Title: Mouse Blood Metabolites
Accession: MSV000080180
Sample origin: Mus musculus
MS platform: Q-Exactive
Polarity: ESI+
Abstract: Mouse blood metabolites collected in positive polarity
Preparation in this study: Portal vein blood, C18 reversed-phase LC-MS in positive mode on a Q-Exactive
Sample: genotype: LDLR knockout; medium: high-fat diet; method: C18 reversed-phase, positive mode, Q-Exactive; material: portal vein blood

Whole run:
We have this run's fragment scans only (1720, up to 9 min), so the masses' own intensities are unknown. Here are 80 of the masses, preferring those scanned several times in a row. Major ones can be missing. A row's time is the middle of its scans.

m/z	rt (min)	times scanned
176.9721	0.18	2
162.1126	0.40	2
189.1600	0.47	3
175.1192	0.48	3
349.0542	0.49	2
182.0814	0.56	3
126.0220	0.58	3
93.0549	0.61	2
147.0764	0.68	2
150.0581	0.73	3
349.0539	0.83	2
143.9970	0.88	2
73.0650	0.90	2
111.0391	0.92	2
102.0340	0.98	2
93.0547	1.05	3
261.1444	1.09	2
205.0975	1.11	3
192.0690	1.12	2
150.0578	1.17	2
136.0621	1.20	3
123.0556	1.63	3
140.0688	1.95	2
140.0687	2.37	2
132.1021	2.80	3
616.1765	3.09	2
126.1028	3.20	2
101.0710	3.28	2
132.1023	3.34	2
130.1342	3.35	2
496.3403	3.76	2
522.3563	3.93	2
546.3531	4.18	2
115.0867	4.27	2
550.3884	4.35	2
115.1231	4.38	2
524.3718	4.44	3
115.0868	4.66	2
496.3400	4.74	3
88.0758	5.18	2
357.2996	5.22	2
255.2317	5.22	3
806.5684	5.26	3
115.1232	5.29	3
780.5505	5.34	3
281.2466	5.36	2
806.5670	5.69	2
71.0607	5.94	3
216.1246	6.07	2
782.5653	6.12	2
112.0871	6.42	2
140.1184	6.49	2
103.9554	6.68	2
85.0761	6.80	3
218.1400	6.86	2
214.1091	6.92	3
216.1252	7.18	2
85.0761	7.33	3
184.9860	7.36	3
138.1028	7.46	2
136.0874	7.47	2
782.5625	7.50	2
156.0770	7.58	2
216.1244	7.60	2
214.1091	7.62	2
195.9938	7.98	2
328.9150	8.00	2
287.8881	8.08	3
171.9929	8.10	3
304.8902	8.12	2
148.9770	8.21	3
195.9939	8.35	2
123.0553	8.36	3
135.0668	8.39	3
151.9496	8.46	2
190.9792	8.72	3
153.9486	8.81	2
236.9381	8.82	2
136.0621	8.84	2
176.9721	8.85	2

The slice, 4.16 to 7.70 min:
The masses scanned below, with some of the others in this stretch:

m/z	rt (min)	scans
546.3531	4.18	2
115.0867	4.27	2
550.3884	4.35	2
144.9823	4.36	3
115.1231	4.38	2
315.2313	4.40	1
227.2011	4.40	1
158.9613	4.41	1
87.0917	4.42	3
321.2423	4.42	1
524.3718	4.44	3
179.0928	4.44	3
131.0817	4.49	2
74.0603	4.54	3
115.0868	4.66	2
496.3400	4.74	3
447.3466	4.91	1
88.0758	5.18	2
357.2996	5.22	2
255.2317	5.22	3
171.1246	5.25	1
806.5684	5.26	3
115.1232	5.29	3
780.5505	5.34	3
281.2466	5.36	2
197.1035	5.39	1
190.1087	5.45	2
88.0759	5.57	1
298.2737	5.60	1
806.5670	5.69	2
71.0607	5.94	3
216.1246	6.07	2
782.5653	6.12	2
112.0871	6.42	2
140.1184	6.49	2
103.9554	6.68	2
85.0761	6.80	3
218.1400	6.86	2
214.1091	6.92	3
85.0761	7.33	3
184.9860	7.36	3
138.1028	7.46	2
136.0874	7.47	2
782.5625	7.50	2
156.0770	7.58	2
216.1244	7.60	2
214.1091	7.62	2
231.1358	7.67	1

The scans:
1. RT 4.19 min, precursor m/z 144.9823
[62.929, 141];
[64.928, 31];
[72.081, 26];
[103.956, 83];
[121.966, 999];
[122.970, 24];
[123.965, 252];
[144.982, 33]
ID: Likely inorganic or metal-containing ion. Confidence 0.80.

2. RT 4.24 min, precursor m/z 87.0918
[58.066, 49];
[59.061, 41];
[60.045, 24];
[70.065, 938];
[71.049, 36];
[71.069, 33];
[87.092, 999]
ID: [M+H]+ of C4H10N2; best candidate, uncertain: Piperazine, C1CNCCN1. Confidence 0.70.
Possible structures for C4H10N2 [M+H]+ (probability): Piperazine, C1CNCCN1 (0.70) | pyrrolidin-3-amine, NC1CCNC1 (0.04) | other (0.26)
Peak formulas, by exact mass: 87.092: C4H11N2+ (precursor) | 70.065: C4H8N+ (NH3 lost) | 59.061: C2H7N2+ (C2H4 lost) | 58.066: C3H8N+ (CH3N lost)

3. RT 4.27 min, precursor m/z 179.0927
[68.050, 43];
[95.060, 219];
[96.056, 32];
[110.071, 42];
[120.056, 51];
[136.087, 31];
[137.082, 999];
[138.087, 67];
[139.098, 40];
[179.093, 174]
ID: Ion C8H11N4O+, likely [M+H]+ of C8H10N4O; structure open. Confidence 0.84.
Peak formulas, by exact mass: 179.093: C8H11N4O+ (precursor) | 137.082: C6H9N4+ (C2H2O lost) | 120.056: C6H6N3+ (C2H5NO lost) | 110.071: C5H8N3+ (C3H3NO lost) | 95.060: C5H7N2+ (C3H4N2O lost) | 68.050: C4H6N+

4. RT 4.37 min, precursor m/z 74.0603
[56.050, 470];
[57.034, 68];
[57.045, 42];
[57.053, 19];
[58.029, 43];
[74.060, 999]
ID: Ion C3H8NO+, likely [M+H]+ of C3H7NO; structure open. Confidence 0.96.
Possible structures for C3H7NO [M+H]+ (probability): Aminoacetone, CC(=O)CN (0.24) | Acetone oxime, CC(C)=NO (0.06) | N-Methylacetamide, CNC(C)=O (0.03) | 3-Aminopropanal, NCCC=O (0.03) | other (0.64)
Peak formulas, by exact mass: 74.060: C3H8NO+ (precursor) | 58.029: C2H4NO+ (CH4 lost) | 57.034: C3H5O+ (NH3 lost) | 56.050: C3H6N+ (H2O lost)

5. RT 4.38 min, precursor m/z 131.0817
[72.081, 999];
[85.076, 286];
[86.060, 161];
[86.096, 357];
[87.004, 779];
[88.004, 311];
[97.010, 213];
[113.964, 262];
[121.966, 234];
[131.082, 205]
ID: Tentative composition C5H11N2O2+. Much of the strong signal is not assigned to this ion.

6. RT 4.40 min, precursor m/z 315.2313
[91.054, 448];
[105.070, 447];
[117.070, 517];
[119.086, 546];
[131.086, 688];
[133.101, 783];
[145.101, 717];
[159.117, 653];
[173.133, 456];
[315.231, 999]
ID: A weak lead: FA 20:5;O methyl ester, C21H32O3, [M+H-H2O]+. Confidence 0.68.
Peak formulas, by exact mass: 315.231: C21H31O2+ (precursor) | 173.133: C13H17+ | 159.117: C12H15+ | 145.101: C11H13+ | 133.101: C10H13+ | 131.086: C10H11+ | 119.086: C9H11+ | 117.070: C9H9+ | 105.070: C8H9+ | 91.054: C7H7+

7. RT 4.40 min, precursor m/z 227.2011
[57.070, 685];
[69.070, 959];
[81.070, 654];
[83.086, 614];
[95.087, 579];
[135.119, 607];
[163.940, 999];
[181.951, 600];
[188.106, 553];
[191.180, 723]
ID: Neutral losses: 2 H2O to 191.180. Small ions: 95.087 C7H11+, 83.086 C6H11+, 81.070 C6H9+, 69.070 C5H9+, 57.070 C4H9+. No formula scored well. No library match.

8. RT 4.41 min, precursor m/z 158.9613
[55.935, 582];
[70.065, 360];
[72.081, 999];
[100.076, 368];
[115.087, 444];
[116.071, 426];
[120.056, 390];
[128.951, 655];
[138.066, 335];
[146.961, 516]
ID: Likely salt cluster ion. This scan alone may not settle the call. Confidence 0.78.

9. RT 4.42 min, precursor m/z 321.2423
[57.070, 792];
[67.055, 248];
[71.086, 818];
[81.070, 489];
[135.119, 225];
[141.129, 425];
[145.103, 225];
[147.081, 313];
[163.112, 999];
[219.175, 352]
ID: Tentative composition C18H34NaO3+. Another ion of the same compound would help confirm this. Confidence 0.61.
Peak formulas, by exact mass: 219.175: C15H23O+ | 163.112: C11H15O+ | 81.070: C6H9+ | 71.086: C5H11+ | 67.055: C5H7+ | 57.070: C4H9+

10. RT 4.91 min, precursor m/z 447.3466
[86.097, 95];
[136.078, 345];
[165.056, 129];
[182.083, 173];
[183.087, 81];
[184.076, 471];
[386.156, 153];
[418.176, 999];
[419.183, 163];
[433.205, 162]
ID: Small ions: 86.097 C5H12N+. No formula scored well. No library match.

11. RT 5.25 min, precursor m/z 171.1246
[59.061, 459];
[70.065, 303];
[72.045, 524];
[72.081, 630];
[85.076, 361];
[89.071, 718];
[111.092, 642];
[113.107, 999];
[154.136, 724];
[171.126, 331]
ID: Ion C7H15N4O+, likely [M+H]+ of C7H14N4O; structure open. Confidence 0.71.
Peak formulas, by exact mass: 171.126: C7H15N4O+ (precursor) | 113.107: C6H13N2+ (CH2N2O lost) | 111.092: C6H11N2+ (CH4N2O lost) | 89.071: C3H9N2O+ (C4H6N2 lost) | 85.076: C4H9N2+ (C3H6N2O lost) | 72.081: C4H10N+ (C3H5N3O lost) | 72.045: C3H6NO+ (C4H9N3 lost) | 70.065: C4H8N+ | 59.061: C2H7N2+

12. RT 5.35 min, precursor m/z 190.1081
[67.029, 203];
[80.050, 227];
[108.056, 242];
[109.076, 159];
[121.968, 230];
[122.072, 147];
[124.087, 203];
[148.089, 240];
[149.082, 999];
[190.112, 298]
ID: Ion formula C9H12N5+; adduct and structure open. Confidence 0.90.
Peak formulas, by exact mass: 149.082: C7H9N4+ (C2H3N lost) | 124.087: C6H10N3+ (C3H2N2 lost) | 122.072: C6H8N3+ (C3H4N2 lost) | 109.076: C6H9N2+ (C3H3N3 lost) | 108.056: C5H6N3+ (C4H6N2 lost) | 80.050: C5H6N+ | 67.029: C3H3N2+

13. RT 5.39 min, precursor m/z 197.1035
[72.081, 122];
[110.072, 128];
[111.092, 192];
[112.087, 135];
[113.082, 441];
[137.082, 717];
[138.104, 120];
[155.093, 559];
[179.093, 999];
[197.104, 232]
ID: Ion C8H13N4O2+, likely [M+H]+ of C8H12N4O2; structure open. Confidence 0.94.
Peak formulas, by exact mass: 197.104: C8H13N4O2+ (precursor) | 179.093: C8H11N4O+ (H2O lost) | 155.093: C6H11N4O+ (C2H2O lost) | 137.082: C6H9N4+ (C2H4O2 lost) | 113.082: C4H9N4+ (C4H4O2 lost) | 112.087: C5H10N3+ (C3H3NO2 lost) | 111.092: C6H11N2+ (C2H2N2O2 lost) | 110.072: C5H8N3+ (C3H5NO2 lost) | 72.081: C4H10N+

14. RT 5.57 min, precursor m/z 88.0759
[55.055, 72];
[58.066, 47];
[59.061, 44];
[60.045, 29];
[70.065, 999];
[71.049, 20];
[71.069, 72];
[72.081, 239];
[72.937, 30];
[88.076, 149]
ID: Ion C4H10NO+, likely [M+H]+ of C4H9NO; structure open. Confidence 0.99.
Possible structures for C4H9NO [M+H]+ (probability): 4-Aminobutanal, NCCCC=O (0.13) | other (0.87)
Peak formulas, by exact mass: 88.076: C4H10NO+ (precursor) | 70.065: C4H8N+ (H2O lost) | 58.066: C3H8N+ (CH2O lost)

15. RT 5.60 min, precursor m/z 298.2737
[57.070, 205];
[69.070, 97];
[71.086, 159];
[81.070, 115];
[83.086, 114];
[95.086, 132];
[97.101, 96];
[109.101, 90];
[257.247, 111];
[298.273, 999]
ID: Level 3: related to FA 18:1 amide, with +O (+15.9949 Da). (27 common, 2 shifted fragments) So [M+H]+ of C18H35NO2. The scaffold is a hypothesis.
Peak formulas, by exact mass: 298.273: C18H36NO2+ (precursor) | 109.101: C8H13+ | 97.101: C7H13+ | 95.086: C7H11+ | 83.086: C6H11+ | 81.070: C6H9+ | 71.086: C5H11+ | 69.070: C5H9+ | 57.070: C4H9+

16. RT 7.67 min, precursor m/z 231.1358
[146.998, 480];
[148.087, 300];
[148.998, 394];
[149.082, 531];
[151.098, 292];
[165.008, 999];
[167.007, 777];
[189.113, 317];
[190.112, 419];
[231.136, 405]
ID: Ion formula C11H15N6+; adduct and structure open. Another ion of the same compound would help confirm this. Much of the strong signal is not assigned to this ion.

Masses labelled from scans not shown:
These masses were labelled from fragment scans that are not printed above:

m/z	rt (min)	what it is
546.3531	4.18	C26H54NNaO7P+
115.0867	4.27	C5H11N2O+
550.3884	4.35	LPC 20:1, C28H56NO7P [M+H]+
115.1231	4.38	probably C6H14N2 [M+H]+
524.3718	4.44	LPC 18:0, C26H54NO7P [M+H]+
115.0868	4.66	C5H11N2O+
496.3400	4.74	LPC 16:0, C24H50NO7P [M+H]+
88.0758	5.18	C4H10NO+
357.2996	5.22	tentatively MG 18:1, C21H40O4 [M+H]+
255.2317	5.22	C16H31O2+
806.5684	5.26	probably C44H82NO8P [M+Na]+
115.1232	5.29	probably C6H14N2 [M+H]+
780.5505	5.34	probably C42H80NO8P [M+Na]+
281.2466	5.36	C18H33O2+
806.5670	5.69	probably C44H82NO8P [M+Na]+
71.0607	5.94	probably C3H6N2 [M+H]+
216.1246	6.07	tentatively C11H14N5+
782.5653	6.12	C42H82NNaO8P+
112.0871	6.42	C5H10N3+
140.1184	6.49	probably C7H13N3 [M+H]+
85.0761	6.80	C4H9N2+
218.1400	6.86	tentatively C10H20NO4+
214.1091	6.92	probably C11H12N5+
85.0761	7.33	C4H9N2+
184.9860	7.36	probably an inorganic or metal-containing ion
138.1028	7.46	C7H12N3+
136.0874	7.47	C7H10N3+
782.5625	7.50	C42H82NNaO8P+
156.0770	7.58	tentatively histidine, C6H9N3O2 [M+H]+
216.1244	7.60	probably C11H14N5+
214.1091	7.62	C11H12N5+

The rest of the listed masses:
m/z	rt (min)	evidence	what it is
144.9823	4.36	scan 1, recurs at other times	probably an inorganic or metal-containing ion (perhaps background, or a peak's tail)
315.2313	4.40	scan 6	tentatively FA 20:5;O methyl ester, C21H32O3 [M+H-H2O]+
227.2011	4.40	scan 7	unlabelled
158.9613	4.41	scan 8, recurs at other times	probably a salt cluster ion (perhaps background, or a peak's tail)
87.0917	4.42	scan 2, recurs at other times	tentatively Piperazine, C4H10N2 [M+H]+ (perhaps background, or a peak's tail)
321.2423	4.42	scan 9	tentatively C18H34NaO3+
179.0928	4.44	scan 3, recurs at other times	probably C8H10N4O [M+H]+ (perhaps background, or a peak's tail)
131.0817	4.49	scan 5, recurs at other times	tentatively C5H11N2O2+ (the spectrum may be mixed) (perhaps background, or a peak's tail)
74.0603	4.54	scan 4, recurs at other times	probably C3H7NO [M+H]+ (perhaps background, or a peak's tail)
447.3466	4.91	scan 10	unlabelled
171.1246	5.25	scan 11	probably C7H14N4O [M+H]+
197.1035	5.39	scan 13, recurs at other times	probably C8H12N4O2 [M+H]+ (perhaps background, or a peak's tail)
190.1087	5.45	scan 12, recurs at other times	C9H12N5+ (perhaps background, or a peak's tail)
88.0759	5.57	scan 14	probably C4H9NO [M+H]+
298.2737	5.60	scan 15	probably C18H35NO2 [M+H]+
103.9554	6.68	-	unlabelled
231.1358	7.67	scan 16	probably C11H15N6+ (the spectrum may be mixed)